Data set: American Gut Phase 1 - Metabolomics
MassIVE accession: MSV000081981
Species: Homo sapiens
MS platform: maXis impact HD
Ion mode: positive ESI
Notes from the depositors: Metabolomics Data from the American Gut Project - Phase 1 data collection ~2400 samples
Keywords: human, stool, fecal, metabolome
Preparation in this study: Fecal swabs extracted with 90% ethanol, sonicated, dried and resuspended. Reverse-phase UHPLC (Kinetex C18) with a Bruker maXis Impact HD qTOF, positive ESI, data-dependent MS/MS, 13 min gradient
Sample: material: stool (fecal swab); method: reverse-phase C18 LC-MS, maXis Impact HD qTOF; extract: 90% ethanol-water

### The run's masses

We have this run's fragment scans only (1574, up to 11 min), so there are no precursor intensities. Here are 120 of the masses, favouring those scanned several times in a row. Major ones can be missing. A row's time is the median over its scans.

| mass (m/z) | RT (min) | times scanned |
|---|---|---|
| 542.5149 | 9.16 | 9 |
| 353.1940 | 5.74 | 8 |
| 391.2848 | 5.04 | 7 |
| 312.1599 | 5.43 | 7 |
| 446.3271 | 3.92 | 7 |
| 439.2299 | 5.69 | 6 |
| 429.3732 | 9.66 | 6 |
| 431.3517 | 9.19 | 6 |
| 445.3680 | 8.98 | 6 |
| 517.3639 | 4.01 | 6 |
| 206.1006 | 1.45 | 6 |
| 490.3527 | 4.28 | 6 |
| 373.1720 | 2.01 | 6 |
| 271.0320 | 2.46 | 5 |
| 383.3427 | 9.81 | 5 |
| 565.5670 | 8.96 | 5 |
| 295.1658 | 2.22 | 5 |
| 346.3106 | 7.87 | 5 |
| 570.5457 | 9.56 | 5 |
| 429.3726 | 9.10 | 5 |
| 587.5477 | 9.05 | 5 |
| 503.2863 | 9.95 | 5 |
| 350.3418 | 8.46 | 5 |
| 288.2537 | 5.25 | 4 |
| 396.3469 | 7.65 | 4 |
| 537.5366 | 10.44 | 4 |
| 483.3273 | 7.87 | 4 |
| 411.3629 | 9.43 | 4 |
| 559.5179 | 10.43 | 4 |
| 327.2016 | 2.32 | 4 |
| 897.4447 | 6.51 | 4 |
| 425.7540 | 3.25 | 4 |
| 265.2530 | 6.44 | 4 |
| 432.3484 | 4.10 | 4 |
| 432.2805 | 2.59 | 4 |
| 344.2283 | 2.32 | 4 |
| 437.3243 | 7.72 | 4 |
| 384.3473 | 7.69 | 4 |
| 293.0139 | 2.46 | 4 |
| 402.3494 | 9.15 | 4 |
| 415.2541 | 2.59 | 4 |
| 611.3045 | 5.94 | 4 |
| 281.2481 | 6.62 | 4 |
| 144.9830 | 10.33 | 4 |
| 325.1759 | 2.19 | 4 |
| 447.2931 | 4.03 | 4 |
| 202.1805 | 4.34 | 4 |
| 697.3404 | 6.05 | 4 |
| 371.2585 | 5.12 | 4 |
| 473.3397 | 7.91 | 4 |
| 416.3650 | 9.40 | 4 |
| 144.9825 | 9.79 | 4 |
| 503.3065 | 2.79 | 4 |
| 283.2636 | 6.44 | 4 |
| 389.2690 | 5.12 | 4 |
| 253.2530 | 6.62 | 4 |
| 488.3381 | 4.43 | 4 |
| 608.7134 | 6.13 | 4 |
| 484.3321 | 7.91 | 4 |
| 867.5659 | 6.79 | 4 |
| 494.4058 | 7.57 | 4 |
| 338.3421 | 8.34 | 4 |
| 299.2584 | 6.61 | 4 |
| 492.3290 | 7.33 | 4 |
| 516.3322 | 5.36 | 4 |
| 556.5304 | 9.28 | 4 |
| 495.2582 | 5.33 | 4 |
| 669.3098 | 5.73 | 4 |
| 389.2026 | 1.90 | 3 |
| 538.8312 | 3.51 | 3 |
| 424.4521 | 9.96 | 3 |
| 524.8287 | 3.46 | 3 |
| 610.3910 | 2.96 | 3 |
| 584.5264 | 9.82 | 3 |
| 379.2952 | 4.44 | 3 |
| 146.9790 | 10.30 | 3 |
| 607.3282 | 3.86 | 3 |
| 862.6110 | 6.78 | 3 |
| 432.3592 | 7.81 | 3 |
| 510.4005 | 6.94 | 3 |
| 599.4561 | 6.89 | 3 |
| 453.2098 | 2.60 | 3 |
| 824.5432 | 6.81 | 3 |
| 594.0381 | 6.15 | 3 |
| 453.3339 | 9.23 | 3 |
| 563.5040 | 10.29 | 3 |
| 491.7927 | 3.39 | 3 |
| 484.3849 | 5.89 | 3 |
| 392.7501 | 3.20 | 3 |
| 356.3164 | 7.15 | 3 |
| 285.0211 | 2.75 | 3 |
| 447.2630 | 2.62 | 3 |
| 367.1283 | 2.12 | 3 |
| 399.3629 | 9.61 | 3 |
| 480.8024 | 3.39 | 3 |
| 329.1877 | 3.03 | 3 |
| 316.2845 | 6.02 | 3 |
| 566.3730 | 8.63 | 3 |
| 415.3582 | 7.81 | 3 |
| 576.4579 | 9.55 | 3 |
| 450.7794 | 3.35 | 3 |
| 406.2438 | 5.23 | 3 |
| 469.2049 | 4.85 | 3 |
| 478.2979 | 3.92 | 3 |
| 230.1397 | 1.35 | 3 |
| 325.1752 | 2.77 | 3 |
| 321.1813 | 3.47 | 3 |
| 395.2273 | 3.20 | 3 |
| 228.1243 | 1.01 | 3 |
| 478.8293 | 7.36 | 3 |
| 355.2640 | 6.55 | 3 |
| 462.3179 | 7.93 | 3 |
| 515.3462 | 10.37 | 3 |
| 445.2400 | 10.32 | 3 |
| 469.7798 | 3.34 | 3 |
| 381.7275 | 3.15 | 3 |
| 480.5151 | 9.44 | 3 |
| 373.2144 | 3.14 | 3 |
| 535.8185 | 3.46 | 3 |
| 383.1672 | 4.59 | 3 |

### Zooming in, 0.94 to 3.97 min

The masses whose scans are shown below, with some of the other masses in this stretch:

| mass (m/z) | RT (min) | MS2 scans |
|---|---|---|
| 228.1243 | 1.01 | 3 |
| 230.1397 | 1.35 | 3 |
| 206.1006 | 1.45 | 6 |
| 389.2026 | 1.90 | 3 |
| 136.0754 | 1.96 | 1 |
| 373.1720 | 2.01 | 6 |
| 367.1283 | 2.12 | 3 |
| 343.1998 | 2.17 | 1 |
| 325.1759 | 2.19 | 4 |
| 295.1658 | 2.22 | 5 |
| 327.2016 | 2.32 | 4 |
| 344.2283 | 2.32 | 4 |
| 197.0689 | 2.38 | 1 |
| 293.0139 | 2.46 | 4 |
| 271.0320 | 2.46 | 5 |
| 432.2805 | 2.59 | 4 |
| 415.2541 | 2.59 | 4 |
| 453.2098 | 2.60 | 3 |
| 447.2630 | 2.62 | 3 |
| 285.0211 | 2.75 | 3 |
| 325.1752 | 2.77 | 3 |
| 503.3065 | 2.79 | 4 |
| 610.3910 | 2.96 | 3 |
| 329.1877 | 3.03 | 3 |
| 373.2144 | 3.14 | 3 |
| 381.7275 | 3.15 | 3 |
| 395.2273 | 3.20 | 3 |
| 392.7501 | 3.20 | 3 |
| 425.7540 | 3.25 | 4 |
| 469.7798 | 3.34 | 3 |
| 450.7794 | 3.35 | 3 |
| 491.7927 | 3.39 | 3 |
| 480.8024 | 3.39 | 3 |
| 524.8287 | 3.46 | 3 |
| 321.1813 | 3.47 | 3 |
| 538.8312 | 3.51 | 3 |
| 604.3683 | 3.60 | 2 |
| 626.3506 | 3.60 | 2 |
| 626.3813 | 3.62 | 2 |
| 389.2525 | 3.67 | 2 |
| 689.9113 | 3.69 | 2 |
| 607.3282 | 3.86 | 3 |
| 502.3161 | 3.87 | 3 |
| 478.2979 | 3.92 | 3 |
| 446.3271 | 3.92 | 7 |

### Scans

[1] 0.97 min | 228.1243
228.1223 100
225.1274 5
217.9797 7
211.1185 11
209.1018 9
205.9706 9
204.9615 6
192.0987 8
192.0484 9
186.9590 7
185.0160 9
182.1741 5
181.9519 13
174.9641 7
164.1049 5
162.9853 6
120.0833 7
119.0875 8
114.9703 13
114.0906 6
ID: Best ion formula, uncertain: C11H18NO4+. This scan alone may not settle the call.

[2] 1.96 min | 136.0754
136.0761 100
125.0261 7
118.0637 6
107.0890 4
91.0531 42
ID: Precursor loses H2O to 118.0637, CH3NO to 91.0531. Composition C8H10NO+; not identified further.

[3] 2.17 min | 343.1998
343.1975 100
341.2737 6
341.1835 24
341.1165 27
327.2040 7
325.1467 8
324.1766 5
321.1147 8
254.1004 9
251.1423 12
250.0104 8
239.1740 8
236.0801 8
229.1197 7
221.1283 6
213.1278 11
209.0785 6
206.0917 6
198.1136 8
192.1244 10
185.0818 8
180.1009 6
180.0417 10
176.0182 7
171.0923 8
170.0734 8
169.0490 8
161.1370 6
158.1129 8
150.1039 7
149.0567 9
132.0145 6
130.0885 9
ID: Best ion formula, uncertain: C15H27N4O5+. This scan alone may not settle the call.

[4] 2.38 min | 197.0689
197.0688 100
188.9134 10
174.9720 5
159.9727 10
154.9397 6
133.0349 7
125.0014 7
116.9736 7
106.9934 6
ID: Composition C10H10N2NaO+; not identified further. Another ion of the same compound would help confirm this.

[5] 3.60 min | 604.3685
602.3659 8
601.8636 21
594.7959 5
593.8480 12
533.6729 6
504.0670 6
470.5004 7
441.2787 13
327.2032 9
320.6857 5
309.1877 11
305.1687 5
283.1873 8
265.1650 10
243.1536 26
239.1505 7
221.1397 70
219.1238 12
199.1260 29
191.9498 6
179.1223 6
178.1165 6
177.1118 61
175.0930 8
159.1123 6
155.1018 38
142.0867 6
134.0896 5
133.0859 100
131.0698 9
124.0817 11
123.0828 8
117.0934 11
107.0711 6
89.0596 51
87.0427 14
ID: Best ion formula, uncertain: C30H54NO11+. This scan alone may not settle the call.

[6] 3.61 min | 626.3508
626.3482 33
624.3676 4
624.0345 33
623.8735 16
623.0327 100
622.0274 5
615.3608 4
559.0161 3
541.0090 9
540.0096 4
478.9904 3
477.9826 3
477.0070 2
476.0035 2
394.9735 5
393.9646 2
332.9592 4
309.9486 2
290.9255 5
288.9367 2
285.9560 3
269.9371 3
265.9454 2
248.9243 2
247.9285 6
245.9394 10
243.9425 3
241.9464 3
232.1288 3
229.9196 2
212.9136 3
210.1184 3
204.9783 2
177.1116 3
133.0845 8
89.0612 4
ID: Best ion formula, uncertain: C30H53NNaO11+. Another ion of the same compound would help confirm this. Some main peaks are unassigned, so the spectrum may be mixed.

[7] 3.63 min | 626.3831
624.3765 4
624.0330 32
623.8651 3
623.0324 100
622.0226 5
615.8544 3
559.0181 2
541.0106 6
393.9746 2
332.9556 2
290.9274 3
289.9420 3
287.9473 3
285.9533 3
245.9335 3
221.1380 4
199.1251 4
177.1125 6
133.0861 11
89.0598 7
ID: By mass alone: 133.0861 C6H13O3+, 89.0598 C4H9O2+.

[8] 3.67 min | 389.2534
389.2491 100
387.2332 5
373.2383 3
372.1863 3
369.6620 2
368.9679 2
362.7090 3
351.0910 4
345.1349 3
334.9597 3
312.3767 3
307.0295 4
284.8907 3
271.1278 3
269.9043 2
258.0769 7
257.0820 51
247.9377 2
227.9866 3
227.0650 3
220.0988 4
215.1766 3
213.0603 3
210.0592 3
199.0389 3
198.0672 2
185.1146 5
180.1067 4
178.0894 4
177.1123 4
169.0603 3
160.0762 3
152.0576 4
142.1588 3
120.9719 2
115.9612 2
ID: By mass alone: 169.0603 C7H9N2O3+, 142.1588 C9H20N+.

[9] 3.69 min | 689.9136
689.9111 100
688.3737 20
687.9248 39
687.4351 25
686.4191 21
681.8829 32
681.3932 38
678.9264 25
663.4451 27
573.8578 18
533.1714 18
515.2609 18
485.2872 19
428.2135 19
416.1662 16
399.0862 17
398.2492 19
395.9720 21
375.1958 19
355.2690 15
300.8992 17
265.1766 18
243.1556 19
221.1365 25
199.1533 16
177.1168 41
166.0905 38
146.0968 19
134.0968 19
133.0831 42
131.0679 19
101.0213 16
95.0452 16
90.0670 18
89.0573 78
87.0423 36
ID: By mass alone: 146.0968 C10H12N+, 134.0968 C9H12N+.

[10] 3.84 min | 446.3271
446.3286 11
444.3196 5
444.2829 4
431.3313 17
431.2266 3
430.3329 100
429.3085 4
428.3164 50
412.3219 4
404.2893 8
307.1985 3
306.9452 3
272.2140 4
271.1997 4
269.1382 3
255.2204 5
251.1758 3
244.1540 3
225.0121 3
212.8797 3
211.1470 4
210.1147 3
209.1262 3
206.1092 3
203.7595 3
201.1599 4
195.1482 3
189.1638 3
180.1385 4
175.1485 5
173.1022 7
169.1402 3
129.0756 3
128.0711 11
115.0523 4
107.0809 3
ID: Precursor loses H2O to 428.3164. Composition C27H44NO4+; not identified further.

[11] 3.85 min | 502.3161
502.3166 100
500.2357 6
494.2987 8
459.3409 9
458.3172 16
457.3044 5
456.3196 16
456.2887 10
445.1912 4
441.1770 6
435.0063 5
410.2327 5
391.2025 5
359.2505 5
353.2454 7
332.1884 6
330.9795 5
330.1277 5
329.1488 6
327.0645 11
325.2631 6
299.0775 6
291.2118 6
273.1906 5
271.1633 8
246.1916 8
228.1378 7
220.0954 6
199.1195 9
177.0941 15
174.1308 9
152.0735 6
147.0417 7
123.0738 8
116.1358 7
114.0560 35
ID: Best ion formula, uncertain: C29H44NO6+. This scan alone may not settle the call.

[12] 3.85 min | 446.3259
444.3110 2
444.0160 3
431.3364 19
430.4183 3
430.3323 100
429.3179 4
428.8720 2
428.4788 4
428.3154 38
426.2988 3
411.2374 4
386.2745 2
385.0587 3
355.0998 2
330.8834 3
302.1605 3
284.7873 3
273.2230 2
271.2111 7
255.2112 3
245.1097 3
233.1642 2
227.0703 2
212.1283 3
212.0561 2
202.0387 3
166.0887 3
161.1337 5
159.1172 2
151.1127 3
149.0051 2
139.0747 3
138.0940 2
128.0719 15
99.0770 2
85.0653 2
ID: Precursor loses H2O to 428.3154. Composition C27H44NO4+; not identified further. This scan alone may not settle the call.

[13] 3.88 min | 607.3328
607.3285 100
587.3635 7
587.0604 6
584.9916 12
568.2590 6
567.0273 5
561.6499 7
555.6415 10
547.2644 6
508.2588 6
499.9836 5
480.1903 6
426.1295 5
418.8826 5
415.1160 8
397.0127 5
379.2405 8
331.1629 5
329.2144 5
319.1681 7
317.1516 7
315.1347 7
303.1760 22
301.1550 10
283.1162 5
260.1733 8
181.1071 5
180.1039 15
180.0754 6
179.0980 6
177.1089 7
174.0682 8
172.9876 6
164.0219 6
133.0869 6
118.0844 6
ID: Best ion formula, uncertain: C29H51O13+. This scan alone may not settle the call.

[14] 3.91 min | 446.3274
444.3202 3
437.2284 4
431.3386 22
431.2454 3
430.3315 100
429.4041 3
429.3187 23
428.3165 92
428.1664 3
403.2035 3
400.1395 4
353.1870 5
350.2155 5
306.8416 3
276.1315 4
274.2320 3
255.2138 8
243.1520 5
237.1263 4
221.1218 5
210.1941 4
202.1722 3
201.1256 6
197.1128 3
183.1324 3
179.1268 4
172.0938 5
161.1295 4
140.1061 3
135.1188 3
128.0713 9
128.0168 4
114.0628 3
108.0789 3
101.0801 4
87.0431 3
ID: Precursor loses H2O to 428.3165. Composition C27H44NO4+; not identified further. This scan alone may not settle the call.

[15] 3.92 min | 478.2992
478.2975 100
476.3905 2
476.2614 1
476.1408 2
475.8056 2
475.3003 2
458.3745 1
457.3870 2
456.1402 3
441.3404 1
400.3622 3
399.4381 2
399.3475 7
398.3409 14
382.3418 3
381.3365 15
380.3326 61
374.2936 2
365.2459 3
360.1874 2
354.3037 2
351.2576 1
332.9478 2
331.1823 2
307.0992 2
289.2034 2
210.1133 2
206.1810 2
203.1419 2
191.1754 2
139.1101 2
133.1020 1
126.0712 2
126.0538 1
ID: Precursor loses SO3 to 398.3409. Best ion formula, uncertain: C27H44NO4S+. Likely class: Steroids and steroid derivatives.

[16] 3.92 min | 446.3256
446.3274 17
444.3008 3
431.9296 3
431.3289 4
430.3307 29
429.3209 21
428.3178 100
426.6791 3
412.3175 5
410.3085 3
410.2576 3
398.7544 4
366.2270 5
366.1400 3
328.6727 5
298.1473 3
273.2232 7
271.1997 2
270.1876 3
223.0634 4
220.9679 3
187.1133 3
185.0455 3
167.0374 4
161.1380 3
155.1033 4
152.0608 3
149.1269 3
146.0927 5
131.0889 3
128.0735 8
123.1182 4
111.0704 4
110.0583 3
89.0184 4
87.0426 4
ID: Composition C27H44NO4+; not identified further. This scan alone may not settle the call.

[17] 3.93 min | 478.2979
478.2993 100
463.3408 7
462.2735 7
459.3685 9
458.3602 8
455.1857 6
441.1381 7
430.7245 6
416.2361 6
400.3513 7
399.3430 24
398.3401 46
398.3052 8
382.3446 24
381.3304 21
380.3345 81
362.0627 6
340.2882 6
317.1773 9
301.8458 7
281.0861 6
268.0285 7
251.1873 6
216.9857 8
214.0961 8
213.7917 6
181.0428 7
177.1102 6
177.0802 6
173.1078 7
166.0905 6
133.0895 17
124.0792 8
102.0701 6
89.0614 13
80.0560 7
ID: Precursor loses SO3 to 398.3401. Best ion formula, uncertain: C27H44NO4S+. This scan alone may not settle the call.

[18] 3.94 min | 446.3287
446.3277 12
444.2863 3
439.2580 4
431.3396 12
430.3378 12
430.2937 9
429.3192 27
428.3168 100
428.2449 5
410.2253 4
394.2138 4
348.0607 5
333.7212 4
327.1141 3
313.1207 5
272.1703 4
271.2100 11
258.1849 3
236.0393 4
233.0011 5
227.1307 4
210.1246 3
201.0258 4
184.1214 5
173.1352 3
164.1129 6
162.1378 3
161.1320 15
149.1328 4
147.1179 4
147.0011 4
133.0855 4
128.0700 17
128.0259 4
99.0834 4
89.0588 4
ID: Precursor loses H2O to 428.3168. Composition C27H44NO4+; not identified further. This scan alone may not settle the call.

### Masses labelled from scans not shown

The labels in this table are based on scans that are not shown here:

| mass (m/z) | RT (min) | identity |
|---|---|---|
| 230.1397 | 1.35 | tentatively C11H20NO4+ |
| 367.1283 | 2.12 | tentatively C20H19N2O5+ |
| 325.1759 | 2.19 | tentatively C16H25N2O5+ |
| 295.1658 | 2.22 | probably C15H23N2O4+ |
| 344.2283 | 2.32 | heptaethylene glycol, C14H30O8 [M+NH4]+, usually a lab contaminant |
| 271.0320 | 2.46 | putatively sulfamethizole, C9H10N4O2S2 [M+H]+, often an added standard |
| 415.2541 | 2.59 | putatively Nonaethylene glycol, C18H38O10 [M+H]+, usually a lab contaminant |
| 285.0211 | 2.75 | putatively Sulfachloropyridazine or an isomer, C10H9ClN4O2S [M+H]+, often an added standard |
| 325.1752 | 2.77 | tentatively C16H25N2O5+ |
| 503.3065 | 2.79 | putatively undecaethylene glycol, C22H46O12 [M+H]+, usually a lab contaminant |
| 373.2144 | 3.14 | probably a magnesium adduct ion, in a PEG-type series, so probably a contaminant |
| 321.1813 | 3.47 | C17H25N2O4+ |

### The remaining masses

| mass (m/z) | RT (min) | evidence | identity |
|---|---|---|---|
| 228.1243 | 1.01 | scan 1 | tentatively C11H18NO4+ |
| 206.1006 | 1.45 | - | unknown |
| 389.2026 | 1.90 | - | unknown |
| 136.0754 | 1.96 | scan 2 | probably C8H10NO+ |
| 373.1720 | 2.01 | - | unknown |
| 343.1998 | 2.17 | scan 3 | tentatively C15H27N4O5+ |
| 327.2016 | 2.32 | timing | probably [M+H]+ of the molecule that gives 344.2283 (heptaethylene glycol), usually a lab contaminant |
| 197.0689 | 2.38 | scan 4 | probably C10H10N2NaO+ |
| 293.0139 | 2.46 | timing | probably [M+Na]+ of the molecule that gives 271.0320 (putatively sulfamethizole), often an added standard |
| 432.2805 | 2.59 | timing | probably [M+NH4]+ of the molecule that gives 415.2541 (putatively Nonaethylene glycol), usually a lab contaminant |
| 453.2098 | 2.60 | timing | probably [M+K]+ of the molecule that gives 415.2541 (putatively Nonaethylene glycol), usually a lab contaminant |
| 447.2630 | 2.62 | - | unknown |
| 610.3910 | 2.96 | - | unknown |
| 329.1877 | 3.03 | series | likely an ethoxylated polymer, one of a series 44.026 Da apart in neutral mass |
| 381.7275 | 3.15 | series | likely an ethoxylated polymer, one of a series 44.026 Da apart in neutral mass |
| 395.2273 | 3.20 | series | likely an ethoxylated polymer, one of a series 44.026 Da apart in neutral mass |
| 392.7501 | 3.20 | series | likely an ethoxylated polymer, one of a series 44.026 Da apart in neutral mass |
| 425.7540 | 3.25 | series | likely an ethoxylated polymer, one of a series 44.026 Da apart in neutral mass |
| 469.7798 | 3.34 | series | likely an ethoxylated polymer, one of a series 44.026 Da apart in neutral mass |
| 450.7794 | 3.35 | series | likely an ethoxylated polymer, one of a series 44.026 Da apart in neutral mass |
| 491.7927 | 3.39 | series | likely an ethoxylated polymer, one of a series 44.026 Da apart in neutral mass |
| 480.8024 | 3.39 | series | likely an ethoxylated polymer, one of a series 44.026 Da apart in neutral mass |
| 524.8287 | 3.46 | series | likely an ethoxylated polymer, one of a series 44.026 Da apart in neutral mass |
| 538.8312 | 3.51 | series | likely an ethoxylated polymer, one of a series 44.026 Da apart in neutral mass |
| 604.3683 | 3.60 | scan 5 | tentatively C30H54NO11+ |
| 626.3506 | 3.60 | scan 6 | tentatively C30H53NNaO11+ (the spectrum may be mixed) |
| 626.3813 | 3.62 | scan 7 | unknown |
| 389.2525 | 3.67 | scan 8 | unknown |
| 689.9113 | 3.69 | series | likely an ethoxylated polymer, one of a series 44.026 Da apart in neutral mass |
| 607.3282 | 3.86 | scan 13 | tentatively C29H51O13+, in a PEG-type series, so probably a contaminant |
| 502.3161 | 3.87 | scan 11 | tentatively C29H44NO6+ |
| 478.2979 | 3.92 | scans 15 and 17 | tentatively C27H44NO4S+ |
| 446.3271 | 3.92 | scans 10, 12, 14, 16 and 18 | probably C27H44NO4+ |

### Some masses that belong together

- At 2.32 min, 2 masses probably come from one molecule, heptaethylene glycol (C14H30O8), usually a lab contaminant: 344.2283 [M+NH4]+ and 327.2016 [M+H]+.
- At 2.46 min, 2 masses probably come from one molecule, putatively sulfamethizole (C9H10N4O2S2), often an added standard: 271.0320 [M+H]+ and 293.0139 [M+Na]+.
- At 2.59 min, 3 masses probably come from one molecule, putatively Nonaethylene glycol (C18H38O10), usually a lab contaminant: 415.2541 [M+H]+, 432.2805 [M+NH4]+ and 453.2098 [M+K]+.